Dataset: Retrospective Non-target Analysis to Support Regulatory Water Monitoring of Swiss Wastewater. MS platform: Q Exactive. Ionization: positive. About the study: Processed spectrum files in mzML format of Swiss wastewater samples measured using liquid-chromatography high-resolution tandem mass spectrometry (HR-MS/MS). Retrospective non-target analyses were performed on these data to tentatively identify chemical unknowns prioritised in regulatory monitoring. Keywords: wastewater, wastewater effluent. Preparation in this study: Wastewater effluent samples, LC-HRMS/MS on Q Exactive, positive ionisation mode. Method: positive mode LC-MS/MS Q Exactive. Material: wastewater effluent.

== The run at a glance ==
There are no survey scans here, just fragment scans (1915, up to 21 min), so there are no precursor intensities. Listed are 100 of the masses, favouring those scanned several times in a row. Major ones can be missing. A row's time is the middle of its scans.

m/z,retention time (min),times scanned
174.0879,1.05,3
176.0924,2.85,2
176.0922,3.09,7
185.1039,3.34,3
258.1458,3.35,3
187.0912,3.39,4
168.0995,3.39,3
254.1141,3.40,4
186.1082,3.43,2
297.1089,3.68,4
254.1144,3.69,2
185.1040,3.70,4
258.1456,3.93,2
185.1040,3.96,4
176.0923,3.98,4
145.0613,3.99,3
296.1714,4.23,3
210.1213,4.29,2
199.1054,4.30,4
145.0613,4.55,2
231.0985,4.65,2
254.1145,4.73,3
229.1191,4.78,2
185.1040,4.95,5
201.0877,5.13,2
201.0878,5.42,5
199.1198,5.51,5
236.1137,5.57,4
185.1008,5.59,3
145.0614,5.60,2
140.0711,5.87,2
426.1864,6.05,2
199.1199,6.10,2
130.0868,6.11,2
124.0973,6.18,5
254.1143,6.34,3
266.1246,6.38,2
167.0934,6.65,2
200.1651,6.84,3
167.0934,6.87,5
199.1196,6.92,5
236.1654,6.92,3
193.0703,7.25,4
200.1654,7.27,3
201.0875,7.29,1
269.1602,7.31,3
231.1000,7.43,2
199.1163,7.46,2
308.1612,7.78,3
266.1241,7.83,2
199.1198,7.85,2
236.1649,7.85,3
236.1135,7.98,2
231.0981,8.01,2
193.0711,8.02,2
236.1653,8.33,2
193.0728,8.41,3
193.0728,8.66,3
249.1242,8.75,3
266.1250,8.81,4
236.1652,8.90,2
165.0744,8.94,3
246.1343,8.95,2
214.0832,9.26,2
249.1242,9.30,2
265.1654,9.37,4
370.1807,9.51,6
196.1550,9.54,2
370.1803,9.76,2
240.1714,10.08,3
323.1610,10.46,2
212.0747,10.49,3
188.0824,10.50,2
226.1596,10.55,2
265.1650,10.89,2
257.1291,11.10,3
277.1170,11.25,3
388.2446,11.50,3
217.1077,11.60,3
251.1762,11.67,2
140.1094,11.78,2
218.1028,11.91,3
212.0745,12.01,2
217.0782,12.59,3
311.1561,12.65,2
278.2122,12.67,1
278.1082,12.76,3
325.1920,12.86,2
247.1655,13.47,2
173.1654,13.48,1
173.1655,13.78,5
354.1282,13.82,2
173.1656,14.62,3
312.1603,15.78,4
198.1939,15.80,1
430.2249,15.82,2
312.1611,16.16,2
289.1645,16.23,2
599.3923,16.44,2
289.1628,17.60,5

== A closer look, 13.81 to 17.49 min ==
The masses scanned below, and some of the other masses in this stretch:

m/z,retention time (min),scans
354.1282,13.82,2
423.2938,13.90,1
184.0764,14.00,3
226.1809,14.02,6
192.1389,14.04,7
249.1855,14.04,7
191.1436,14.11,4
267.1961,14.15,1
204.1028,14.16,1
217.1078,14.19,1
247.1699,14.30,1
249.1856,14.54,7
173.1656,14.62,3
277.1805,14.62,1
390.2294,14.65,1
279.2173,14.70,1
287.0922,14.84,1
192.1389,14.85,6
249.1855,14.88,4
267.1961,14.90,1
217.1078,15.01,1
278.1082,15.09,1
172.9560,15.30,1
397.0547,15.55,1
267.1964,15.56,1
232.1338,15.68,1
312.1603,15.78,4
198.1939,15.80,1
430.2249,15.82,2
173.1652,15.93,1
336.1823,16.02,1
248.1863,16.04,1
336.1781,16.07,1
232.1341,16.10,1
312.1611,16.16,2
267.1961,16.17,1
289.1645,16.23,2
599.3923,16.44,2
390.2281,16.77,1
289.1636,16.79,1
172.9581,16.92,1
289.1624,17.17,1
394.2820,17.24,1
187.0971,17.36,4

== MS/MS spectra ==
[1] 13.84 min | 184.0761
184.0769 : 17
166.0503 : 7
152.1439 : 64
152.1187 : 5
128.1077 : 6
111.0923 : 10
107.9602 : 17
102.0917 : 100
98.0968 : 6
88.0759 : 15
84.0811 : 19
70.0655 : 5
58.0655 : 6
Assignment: By mass alone: 111.0923 C6H11N2+, 88.0759 C4H10NO+, 58.0655 C3H8N+.

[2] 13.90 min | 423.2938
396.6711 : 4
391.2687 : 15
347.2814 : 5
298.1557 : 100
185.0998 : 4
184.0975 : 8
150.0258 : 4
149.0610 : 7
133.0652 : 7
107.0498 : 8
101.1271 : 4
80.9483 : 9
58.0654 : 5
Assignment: Neutral losses: CH4O to 391.2687. By mass alone: 107.0498 C7H7O+, 58.0654 C3H8N+.

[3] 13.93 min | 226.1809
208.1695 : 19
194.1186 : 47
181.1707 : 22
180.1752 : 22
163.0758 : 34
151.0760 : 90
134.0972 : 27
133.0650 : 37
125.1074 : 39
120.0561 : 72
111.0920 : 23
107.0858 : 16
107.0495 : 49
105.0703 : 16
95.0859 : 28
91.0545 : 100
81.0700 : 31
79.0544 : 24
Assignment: C13H24NO2+; most likely C13H23NO2 as [M+H]+. No structure assigned. (p = 0.81).
Fragment ions: 79.0544 C6H7+ | 81.0700 C6H9+ | 91.0545 C7H7+ | 95.0859 C7H11+ | 105.0703 C8H9+ | 107.0495 C7H7O+ | 107.0858 C8H11+ | 180.1752 C12H22N+ (CH2O2 lost) | 208.1695 C13H22NO+ (H2O lost)

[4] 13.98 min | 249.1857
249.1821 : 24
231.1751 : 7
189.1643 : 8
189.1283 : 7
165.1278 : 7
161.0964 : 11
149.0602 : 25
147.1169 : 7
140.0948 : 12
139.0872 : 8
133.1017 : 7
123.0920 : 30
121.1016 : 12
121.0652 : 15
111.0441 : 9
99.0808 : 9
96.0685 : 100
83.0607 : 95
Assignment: Ion formula C16H25O2+; adduct and structure open. A better scan would help confirm this.

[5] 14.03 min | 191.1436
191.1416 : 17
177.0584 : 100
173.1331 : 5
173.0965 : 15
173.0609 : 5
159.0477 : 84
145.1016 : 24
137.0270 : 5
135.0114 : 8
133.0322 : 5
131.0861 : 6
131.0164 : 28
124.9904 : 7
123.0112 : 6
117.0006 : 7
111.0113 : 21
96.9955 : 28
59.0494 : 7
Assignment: Tentative composition C13H19O+. Some main peaks are unassigned, so the spectrum may be mixed.

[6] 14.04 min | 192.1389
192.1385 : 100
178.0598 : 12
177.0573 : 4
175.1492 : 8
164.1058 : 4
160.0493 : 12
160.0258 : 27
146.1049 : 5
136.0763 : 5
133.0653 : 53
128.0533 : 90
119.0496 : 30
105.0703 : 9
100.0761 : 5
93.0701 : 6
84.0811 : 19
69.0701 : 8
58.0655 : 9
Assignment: Ion formula C12H18NO+; adduct and structure open.

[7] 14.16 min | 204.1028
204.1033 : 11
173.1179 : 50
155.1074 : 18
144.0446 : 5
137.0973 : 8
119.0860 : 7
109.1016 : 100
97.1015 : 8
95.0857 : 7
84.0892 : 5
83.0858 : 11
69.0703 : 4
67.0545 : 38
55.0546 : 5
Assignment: Tentative composition C12H14NO2+.

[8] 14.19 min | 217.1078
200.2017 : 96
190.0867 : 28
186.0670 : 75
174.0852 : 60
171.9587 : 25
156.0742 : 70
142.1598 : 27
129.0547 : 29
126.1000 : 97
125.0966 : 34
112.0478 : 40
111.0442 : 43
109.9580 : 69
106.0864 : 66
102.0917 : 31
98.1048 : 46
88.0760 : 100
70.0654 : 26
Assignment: By mass alone: 129.0547 C6H9O3+, 125.0966 C8H13O+, 111.0442 C6H7O2+, 106.0864 C4H12NO2+, 88.0760 C4H10NO+, 70.0654 C4H8N+. Commonly read as 70.0654 (proline immonium), though other structures fit.

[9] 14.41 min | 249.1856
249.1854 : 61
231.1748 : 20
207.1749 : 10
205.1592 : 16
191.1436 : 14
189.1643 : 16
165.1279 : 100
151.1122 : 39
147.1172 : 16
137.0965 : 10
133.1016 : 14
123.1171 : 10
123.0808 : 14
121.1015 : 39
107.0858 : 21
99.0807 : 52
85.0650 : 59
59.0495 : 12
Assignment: C16H25O2+; most likely C16H24O2 as [M+H]+. No structure assigned. (p = 0.81).
Fragment ions: 59.0495 C3H7O+ | 85.0650 C5H9O+ | 99.0807 C6H11O+ | 107.0858 C8H11+ | 121.1015 C9H13+ | 123.0808 C8H11O+ | 123.1171 C9H15+ | 133.1016 C10H13+ | 137.0965 C9H13O+ | 147.1172 C11H15+ | 151.1122 C10H15O+ (C6H10O lost) | 165.1279 C11H17O+ (C5H8O lost) | 189.1643 C14H21+ (C2H4O2 lost) | 191.1436 C13H19O+ (C3H6O lost) | 205.1592 C14H21O+ (C2H4O lost) | 207.1749 C14H23O+ (C2H2O lost) | 231.1748 C16H23O+ (H2O lost) | 249.1854 precursor

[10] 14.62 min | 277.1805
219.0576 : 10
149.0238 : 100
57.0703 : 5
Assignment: C17H25O3+; most likely C17H24O3 as [M+H]+. No structure assigned. (p = 0.75).
Fragment ions: 57.0703 C4H9+ | 149.0238 C8H5O3+

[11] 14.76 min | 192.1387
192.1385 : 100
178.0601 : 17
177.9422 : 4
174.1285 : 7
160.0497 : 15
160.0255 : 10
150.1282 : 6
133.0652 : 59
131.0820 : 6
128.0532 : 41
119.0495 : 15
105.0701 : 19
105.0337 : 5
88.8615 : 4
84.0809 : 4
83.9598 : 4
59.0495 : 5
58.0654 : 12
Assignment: Ion formula C12H18NO+; adduct and structure open. (p = 0.97).
Fragment ions: 58.0654 C3H8N+ | 59.0495 C3H7O+ | 84.0809 C5H10N+ | 105.0337 C7H5O+ (C5H13N lost) | 105.0701 C8H9+ (C4H9NO lost) | 119.0495 C8H7O+ (C4H11N lost) | 133.0652 C9H9O+ (C3H9N lost) | 150.1282 C10H16N+ (C2H2O lost) | 174.1285 C12H16N+ (H2O lost) | 192.1385 precursor

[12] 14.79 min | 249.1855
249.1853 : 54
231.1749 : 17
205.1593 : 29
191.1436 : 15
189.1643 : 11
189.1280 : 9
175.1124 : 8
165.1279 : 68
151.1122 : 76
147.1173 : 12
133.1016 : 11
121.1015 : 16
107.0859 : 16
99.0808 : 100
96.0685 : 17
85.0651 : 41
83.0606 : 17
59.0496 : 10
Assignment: C16H25O2+; most likely C16H24O2 as [M+H]+. No structure assigned. (p = 0.85).
Fragment ions: 59.0496 C3H7O+ | 85.0651 C5H9O+ | 99.0808 C6H11O+ | 107.0859 C8H11+ | 121.1015 C9H13+ | 133.1016 C10H13+ | 147.1173 C11H15+ | 151.1122 C10H15O+ (C6H10O lost) | 165.1279 C11H17O+ (C5H8O lost) | 175.1124 C12H15O+ (C4H10O lost) | 189.1280 C13H17O+ (C3H8O lost) | 189.1643 C14H21+ (C2H4O2 lost) | 191.1436 C13H19O+ (C3H6O lost) | 205.1593 C14H21O+ (C2H4O lost) | 231.1749 C16H23O+ (H2O lost) | 249.1853 precursor

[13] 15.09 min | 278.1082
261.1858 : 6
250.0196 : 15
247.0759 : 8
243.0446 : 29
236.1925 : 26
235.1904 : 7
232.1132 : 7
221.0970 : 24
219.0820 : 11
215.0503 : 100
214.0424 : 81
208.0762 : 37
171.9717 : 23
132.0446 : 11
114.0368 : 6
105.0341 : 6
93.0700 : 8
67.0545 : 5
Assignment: By mass alone: 67.0545 C5H7+.

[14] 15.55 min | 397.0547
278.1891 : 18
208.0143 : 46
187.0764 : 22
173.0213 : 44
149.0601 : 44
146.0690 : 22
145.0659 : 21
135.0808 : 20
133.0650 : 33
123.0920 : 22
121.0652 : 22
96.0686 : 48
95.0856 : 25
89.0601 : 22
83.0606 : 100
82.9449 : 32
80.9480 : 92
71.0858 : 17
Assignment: [M+H]+ of C16H11ClF6N2O; best candidate, uncertain: Fluopyram, O=C(NCCc1ncc(C(F)(F)F)cc1Cl)c1ccccc1C(F)(F)F. (p = 0.69).
Possible structures for C16H11ClF6N2O [M+H]+ (probability): Fluopyram, O=C(NCCc1ncc(C(F)(F)F)cc1Cl)c1ccccc1C(F)(F)F 0.69 | something else 0.31
Fragment ions: 71.0858 C5H11+ | 83.0606 C4H7N2+ | 95.0856 C7H11+ | 121.0652 C8H9O+ | 123.0920 C7H11N2+ | 133.0650 C9H9O+ | 135.0808 C9H11O+ | 145.0659 C10H9O+ | 173.0213 C8H4F3O+ | 208.0143 C8H6ClF3N+

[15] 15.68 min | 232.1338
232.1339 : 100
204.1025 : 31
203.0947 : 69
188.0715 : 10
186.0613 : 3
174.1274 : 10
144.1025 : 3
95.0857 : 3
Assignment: [M+H]+ of C14H17NO2, probably 7-Diethylamino-4-methylcoumarin, CCN(CC)c1ccc2c(C)cc(=O)oc2c1. (p = 0.84). Class: Coumarins and derivatives.
Possible structures for C14H17NO2 [M+H]+ (probability): 7-Diethylamino-4-methylcoumarin, CCN(CC)c1ccc2c(C)cc(=O)oc2c1 0.84 | something else 0.16
Fragment ions: 95.0857 C7H11+ | 144.1025 C7H14NO2+ (C7H4 lost) | 174.1274 C12H16N+ (C2H2O2 lost) | 188.0715 C11H10NO2+ (C3H8 lost) | 203.0947 C12H13NO2+• | 204.1025 C12H14NO2+ (C2H4 lost) | 232.1339 precursor

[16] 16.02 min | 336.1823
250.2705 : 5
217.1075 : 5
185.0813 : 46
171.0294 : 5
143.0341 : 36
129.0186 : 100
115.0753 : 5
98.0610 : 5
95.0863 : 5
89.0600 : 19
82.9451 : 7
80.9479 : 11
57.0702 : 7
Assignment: By mass alone: 143.0341 C6H7O4+, 129.0186 C5H5O4+, 115.0753 C6H11O2+, 89.0600 C4H9O2+, 57.0702 C4H9+. Commonly read as 89.0600 (polyethylene glycol unit), though other structures fit. Tentative formulas, best first: C18H26NO5+ 0.38.

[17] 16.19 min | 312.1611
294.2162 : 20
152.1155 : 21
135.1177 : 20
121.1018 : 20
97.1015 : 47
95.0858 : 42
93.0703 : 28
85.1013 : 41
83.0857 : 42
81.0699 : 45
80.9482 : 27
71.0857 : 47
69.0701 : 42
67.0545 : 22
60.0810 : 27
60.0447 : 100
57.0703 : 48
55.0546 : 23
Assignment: Ion formula C19H22NO3+; adduct and structure open. (p = 0.96).
Fragment ions: 55.0546 C4H7+ | 57.0703 C4H9+ | 60.0447 C2H6NO+ | 60.0810 C3H10N+ | 67.0545 C5H7+ | 69.0701 C5H9+ | 71.0857 C5H11+ | 81.0699 C6H9+ | 83.0857 C6H11+ | 85.1013 C6H13+ | 93.0703 C7H9+ | 95.0858 C7H11+ | 97.1015 C7H13+ | 121.1018 C9H13+ | 135.1177 C10H15+

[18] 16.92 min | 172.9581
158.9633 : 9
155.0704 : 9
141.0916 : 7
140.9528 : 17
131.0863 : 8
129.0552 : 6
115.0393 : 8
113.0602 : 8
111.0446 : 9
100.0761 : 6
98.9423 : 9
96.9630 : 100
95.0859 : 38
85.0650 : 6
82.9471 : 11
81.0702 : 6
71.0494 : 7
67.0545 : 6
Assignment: No annotation.

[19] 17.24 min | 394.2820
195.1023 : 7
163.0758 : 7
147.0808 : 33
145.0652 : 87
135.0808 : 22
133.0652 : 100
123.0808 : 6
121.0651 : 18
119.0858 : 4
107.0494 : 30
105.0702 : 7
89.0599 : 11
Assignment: By mass alone: 135.0808 C9H11O+, 123.0808 C8H11O+, 121.0651 C8H9O+, 107.0494 C7H7O+, 105.0702 C8H9+, 89.0599 C4H9O2+. Tentative formulas, best first: C19H40NO7+ 0.16.

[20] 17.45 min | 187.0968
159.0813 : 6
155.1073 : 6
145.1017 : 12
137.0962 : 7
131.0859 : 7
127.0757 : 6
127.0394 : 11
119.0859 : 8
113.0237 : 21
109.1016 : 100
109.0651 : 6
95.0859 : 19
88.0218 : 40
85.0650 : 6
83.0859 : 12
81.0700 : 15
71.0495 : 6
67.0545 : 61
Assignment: C9H15O4+; most likely C9H14O4 as [M+H]+. No structure assigned. (p = 0.88).
Fragment ions: 67.0545 C5H7+ | 71.0495 C4H7O+ | 81.0700 C6H9+ | 83.0859 C6H11+ | 85.0650 C5H9O+ | 95.0859 C7H11+ (C2H4O4 lost) | 109.0651 C7H9O+ (C2H6O3 lost) | 109.1016 C8H13+ (CH2O4 lost) | 113.0237 C5H5O3+ (C4H10O lost) | 127.0394 C6H7O3+ (C3H8O lost) | 127.0757 C7H11O2+ (C2H4O2 lost)

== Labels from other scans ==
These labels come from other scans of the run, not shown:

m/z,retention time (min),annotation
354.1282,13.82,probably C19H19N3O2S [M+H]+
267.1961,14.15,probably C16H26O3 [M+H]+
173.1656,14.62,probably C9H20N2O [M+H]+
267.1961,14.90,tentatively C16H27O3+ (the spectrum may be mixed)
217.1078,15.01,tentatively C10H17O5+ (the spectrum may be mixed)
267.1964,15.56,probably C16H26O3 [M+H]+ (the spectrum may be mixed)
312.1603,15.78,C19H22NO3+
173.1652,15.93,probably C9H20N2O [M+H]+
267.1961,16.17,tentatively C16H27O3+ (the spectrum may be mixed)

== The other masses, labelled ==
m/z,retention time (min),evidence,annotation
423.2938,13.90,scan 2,unknown
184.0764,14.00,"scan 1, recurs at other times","unknown (perhaps background, or a peak's tail)"
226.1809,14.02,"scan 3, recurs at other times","probably C13H23NO2 [M+H]+ (perhaps background, or a peak's tail)"
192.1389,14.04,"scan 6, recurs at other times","probably C12H18NO+ (perhaps background, or a peak's tail)"
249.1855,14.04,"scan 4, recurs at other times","probably C16H25O2+ (perhaps background, or a peak's tail)"
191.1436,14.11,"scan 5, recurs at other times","tentatively C13H19O+ (the spectrum may be mixed) (perhaps background, or a peak's tail)"
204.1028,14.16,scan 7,tentatively C12H14NO2+
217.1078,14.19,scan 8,unknown
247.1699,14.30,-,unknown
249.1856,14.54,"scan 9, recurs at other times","probably C16H24O2 [M+H]+ (perhaps background, or a peak's tail)"
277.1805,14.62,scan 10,probably C17H24O3 [M+H]+
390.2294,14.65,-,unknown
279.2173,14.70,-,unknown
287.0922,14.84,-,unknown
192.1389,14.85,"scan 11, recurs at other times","C12H18NO+ (perhaps background, or a peak's tail)"
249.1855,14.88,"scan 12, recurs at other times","probably C16H24O2 [M+H]+ (perhaps background, or a peak's tail)"
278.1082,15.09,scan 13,unknown
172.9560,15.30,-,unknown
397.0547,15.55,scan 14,"tentatively Fluopyram, C16H11ClF6N2O [M+H]+"
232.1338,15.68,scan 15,"likely 7-Diethylamino-4-methylcoumarin, C14H17NO2 [M+H]+, usually a lab contaminant"
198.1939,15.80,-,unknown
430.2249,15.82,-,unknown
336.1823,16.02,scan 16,unknown
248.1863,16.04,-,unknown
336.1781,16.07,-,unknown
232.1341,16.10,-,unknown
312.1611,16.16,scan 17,C19H22NO3+
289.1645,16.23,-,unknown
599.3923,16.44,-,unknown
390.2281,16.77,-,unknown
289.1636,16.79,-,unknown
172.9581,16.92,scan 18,unknown
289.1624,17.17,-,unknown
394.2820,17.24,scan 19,unknown
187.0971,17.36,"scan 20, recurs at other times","probably C9H14O4 [M+H]+ (perhaps background, or a peak's tail)"